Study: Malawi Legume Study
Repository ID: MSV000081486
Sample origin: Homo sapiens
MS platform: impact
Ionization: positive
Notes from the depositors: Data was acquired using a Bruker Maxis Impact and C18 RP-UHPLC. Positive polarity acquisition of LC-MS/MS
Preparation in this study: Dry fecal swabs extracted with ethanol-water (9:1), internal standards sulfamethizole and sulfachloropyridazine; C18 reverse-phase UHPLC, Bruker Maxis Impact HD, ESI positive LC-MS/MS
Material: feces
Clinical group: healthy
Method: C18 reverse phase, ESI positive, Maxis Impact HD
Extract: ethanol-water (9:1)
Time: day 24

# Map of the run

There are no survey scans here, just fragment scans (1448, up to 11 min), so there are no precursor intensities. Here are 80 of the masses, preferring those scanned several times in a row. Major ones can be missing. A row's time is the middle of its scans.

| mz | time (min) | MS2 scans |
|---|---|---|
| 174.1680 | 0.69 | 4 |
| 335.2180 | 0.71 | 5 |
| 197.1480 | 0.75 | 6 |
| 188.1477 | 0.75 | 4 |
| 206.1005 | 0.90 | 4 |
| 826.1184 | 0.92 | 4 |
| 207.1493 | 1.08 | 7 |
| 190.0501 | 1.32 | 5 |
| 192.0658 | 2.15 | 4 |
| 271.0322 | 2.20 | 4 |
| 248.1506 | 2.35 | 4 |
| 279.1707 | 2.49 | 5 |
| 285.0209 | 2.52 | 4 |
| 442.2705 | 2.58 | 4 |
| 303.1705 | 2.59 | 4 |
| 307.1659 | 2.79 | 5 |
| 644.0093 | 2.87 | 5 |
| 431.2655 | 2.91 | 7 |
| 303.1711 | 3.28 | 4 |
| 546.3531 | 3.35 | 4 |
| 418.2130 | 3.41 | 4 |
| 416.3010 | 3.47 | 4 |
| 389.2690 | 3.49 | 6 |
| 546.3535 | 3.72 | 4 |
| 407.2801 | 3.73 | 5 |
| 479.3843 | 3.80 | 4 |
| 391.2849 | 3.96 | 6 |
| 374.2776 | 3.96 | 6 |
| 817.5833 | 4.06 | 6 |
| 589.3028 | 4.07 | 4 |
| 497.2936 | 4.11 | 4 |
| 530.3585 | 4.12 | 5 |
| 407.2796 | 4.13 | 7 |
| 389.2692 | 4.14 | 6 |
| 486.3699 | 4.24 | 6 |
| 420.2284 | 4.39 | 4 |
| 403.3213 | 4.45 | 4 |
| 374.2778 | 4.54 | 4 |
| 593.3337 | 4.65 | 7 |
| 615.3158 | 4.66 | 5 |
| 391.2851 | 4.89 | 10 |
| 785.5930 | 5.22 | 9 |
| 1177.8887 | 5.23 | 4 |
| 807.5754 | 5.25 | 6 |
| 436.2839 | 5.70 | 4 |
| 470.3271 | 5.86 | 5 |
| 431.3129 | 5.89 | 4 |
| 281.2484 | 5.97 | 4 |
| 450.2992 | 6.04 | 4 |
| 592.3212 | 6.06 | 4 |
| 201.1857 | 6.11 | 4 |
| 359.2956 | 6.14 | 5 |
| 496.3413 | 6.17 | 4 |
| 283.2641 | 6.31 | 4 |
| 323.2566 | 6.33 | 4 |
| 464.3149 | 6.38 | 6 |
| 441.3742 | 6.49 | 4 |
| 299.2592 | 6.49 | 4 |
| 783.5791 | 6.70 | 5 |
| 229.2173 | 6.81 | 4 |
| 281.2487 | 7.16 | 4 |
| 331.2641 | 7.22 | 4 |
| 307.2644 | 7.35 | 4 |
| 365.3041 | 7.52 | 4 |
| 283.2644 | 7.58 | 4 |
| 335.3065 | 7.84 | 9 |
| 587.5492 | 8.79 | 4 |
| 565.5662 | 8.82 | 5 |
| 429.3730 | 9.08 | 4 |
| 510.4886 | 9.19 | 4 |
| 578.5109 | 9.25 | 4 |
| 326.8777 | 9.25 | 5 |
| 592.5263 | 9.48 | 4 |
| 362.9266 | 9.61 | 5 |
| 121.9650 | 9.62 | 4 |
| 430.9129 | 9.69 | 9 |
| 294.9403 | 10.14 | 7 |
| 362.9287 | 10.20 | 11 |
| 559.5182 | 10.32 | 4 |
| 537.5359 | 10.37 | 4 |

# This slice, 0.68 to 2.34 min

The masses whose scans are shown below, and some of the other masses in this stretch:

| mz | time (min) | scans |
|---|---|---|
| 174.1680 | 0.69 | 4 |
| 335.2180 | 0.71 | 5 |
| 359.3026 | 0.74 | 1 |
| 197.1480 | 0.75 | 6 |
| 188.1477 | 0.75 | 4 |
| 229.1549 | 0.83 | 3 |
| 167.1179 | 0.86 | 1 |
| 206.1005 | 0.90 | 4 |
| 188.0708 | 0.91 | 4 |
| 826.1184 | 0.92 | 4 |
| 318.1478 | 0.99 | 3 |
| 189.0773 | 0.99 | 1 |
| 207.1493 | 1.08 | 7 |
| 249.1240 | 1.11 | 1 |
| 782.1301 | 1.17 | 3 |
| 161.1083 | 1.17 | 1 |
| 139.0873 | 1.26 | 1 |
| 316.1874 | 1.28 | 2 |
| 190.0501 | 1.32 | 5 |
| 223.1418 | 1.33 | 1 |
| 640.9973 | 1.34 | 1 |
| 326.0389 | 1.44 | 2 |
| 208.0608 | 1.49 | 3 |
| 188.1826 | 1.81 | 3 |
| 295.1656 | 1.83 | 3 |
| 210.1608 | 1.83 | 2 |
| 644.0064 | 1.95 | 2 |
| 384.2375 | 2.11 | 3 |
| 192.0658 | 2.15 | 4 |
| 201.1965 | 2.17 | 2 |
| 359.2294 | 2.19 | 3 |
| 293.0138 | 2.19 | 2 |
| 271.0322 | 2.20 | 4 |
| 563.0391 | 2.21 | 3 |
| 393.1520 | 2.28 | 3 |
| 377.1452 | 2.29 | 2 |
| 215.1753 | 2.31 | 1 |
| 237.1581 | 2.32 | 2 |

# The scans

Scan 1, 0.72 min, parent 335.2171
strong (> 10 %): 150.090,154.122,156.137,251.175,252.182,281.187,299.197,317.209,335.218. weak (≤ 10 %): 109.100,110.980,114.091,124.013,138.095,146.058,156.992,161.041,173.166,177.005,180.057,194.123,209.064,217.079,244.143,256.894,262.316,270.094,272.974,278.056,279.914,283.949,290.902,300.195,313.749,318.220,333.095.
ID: Tentative formulas, best first: C15H31N2O6+, score 0.85. Top candidate: [M+H]+ of C15H30N2O6. Under C15H31N2O6+: peaks explained: 317.209 C15H29N2O5+, 299.197 C15H27N2O4+, 281.187 C15H25N2O3+, 252.182 C11H26NO5+, 251.175 C14H23N2O2+, 173.166 C9H21N2O+, 154.122 C9H16NO+, 150.090 C9H12NO+, 114.091 C6H12NO+, 109.100 C8H13+. Losses from the precursor: 2 H2O to 299.197, 3 H2O to 281.187.

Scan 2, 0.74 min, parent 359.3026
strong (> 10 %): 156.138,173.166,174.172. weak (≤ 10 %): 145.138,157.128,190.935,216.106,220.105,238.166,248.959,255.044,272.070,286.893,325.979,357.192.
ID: Tentative formulas, best first: C18H39N4O3+, score 0.15.

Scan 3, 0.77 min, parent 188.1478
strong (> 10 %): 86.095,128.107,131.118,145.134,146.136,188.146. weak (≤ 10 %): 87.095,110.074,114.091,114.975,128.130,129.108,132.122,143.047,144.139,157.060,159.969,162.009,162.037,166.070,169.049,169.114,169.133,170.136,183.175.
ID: Unknown.

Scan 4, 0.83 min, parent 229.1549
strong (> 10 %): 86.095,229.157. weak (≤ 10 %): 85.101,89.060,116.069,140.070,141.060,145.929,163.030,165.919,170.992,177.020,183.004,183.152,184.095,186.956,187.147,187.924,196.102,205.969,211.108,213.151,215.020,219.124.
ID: The ion is C11H21N2O3+. A better scan would help confirm this.

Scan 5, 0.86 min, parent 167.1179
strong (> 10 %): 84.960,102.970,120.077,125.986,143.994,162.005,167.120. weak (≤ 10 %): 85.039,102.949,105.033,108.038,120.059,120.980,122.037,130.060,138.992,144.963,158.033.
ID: Ion formula probably C9H15N2O+. Another ion of the same compound would help confirm this. Much of the strong signal is not assigned to this ion.

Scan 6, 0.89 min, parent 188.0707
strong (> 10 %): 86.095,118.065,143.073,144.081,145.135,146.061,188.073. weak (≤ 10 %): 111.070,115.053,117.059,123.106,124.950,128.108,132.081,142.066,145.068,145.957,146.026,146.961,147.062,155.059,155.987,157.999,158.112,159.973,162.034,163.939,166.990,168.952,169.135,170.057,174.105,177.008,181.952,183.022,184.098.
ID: Losses from the precursor: C2H2O to 146.061, CO2 to 144.081, CH2O2 to 142.066. Low-mass fragments fit 144.081 C10H10N+, 142.066 C10H8N+, 132.081 C9H10N+.

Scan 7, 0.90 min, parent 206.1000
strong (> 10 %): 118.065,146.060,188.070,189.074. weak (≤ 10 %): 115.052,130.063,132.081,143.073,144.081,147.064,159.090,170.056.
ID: Low-mass fragments fit 144.081 C10H10N+, 132.081 C9H10N+, 118.065 C8H8N+.

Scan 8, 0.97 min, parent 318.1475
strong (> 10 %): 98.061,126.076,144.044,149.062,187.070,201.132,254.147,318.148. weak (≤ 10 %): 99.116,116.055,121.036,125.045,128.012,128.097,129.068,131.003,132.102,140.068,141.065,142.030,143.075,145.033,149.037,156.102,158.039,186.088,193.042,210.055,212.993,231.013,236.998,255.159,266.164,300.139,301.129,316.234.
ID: Low-mass fragments fit 99.116 C7H15+, 98.061 C5H8NO+.

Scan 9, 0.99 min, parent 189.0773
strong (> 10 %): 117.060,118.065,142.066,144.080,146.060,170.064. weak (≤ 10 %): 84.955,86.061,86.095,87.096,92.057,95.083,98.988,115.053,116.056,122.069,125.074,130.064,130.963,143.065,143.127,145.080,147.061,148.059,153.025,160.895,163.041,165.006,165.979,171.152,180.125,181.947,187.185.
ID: Ion formula probably C8H13O5+. May be an in-source fragment. Much of the strong signal is not assigned to this ion.

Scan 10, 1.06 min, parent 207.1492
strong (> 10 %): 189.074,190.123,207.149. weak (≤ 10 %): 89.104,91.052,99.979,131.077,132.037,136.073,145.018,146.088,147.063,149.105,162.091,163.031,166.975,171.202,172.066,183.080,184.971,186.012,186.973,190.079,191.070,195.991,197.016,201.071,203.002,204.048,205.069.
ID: Ion C12H19N2O+, likely [M+H]+ of C12H18N2O; structure open.

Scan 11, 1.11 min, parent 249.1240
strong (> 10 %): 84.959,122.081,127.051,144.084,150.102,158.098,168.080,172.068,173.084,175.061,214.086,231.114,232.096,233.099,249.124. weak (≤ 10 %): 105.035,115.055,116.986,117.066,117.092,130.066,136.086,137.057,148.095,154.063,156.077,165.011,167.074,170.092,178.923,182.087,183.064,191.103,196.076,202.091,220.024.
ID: Ion C13H17N2O3+, likely [M+H]+ of C13H16N2O3; structure open. (p = 0.75).
Fragment ions:
- 105.035 = C7H5O+
- 115.055 = C9H7+
- 117.066 = C4H9N2O2+
- 122.081 = C4H12NO3+
- 127.051 = C5H7N2O2+
- 130.066 = C9H8N+
- 168.080 = C12H10N+
- 173.084 = C11H11NO+•
- 196.076 = C13H10NO+
- 214.086 = C13H12NO2+
- 231.114 = C13H15N2O2+
- 232.096 = C13H14NO3+
- 249.124 = C13H17N2O3+ precursor
Possible structures for C13H16N2O3 [M+H]+ (probability):
- 2-amino-3-[2-(2-hydroxyethyl)-1H-indol-3-yl]propanoic acid, NC(Cc1c(CCO)[nH]c2ccccc12)C(=O)O 0.15
- none of these 0.85

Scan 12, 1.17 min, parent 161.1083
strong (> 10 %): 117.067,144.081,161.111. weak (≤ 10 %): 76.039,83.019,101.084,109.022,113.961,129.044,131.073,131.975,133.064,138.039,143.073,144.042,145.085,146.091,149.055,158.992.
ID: Tentatively Tryptamine, NCCc1c[nH]c2ccccc12 (C10H12N2, [M+H]+). A better scan would help confirm this. (p = 0.63).
Fragment ions:
- 144.081 = C10H10N+
Possible structures for C10H12N2 [M+H]+ (probability):
- Tryptamine, NCCc1c[nH]c2ccccc12 0.63
- none of these 0.37

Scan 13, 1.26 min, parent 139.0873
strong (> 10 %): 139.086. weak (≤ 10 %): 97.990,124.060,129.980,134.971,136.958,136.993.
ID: Ion formula probably C7H11N2O+. A better scan would help confirm this.

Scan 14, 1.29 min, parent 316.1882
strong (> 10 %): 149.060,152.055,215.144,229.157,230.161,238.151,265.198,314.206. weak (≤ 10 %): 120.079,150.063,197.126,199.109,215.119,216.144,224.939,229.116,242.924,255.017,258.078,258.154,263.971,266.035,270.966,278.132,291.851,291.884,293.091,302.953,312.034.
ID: Ion formula probably C17H27NNaO3+. (p = 0.55).
Fragment ions:
- 120.079 = C6H11NNa+
- 149.060 = C9H9O2+
- 199.109 = C12H16NaO+
- 215.144 = C15H19O+

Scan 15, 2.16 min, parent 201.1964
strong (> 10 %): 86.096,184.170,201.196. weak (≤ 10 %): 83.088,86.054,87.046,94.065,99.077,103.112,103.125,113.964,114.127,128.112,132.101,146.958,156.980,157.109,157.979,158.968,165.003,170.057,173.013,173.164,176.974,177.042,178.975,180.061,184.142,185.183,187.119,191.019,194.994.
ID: Ion C11H25N2O+, likely [M+H]+ of C11H24N2O; structure open. (p = 0.93).
Fragment ions:
- 86.096 = C5H12N+
- 94.065 = C6H8N+
- 103.112 = C6H15O+
- 114.127 = C7H16N+
- 173.164 = C9H21N2O+
- 184.170 = C11H22NO+
- 201.196 = C11H25N2O+ precursor

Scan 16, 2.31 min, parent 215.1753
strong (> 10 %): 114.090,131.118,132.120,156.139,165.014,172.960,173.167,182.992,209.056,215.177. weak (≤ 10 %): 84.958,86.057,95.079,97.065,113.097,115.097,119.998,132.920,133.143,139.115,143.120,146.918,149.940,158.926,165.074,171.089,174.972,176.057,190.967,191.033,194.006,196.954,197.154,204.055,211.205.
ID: Ion formula probably C11H23N2O2+. (p = 0.55).
Fragment ions:
- 97.065 = C6H9O+
- 113.097 = C7H13O+
- 131.118 = C6H15N2O+
- 156.139 = C9H18NO+
- 215.177 = C11H23N2O2+ precursor
Possible structures for C11H22N2O2 [M+H]+ (probability):
- N-(4-acetamidobutyl)pentanamide, CCCCC(=O)NCCCCNC(C)=O (in silico) 0.11
- none of these 0.89

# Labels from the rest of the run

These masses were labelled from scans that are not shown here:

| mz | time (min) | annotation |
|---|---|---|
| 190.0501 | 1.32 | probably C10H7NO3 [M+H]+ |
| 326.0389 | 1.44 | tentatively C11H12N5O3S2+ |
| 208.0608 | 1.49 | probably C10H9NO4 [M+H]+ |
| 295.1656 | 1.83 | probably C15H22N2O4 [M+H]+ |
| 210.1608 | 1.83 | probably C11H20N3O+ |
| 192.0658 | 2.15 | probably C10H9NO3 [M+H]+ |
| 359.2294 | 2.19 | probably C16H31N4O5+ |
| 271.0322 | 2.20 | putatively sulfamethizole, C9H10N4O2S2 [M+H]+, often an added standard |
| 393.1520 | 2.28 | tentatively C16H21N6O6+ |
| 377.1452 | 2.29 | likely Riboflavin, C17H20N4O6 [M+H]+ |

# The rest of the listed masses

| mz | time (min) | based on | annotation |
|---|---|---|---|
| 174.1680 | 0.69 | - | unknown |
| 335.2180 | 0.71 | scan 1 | unknown |
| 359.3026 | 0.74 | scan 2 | unknown |
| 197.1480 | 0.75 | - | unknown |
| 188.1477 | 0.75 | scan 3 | unknown |
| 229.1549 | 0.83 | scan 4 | probably C11H21N2O3+ |
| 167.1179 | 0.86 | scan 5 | tentatively C9H15N2O+ (the spectrum may be mixed) |
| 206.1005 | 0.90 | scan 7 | unknown |
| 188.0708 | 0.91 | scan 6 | unknown |
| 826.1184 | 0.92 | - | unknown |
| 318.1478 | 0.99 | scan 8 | unknown |
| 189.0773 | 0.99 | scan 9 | tentatively C8H13O5+ (the spectrum may be mixed) |
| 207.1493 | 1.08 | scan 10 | probably C12H18N2O [M+H]+ |
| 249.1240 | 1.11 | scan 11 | probably C13H16N2O3 [M+H]+ |
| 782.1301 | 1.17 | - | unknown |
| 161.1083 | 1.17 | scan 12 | tentatively Tryptamine, C10H12N2 [M+H]+ |
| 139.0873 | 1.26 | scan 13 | tentatively C7H11N2O+ |
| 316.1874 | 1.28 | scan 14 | tentatively C17H27NNaO3+ |
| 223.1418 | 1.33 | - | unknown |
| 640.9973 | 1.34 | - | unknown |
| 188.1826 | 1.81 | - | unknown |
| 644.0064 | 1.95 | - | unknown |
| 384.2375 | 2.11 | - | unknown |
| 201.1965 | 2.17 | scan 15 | probably C11H24N2O [M+H]+ |
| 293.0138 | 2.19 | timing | probably [M+Na]+ of the molecule that gives 271.0322 (putatively sulfamethizole), often an added standard |
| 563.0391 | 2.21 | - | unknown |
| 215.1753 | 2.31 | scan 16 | tentatively C11H23N2O2+ |
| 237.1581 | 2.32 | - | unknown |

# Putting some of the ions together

- At 2.20 min, 2 masses probably come from one molecule, putatively sulfamethizole (C9H10N4O2S2), often an added standard: 271.0322 [M+H]+ and 293.0138 [M+Na]+.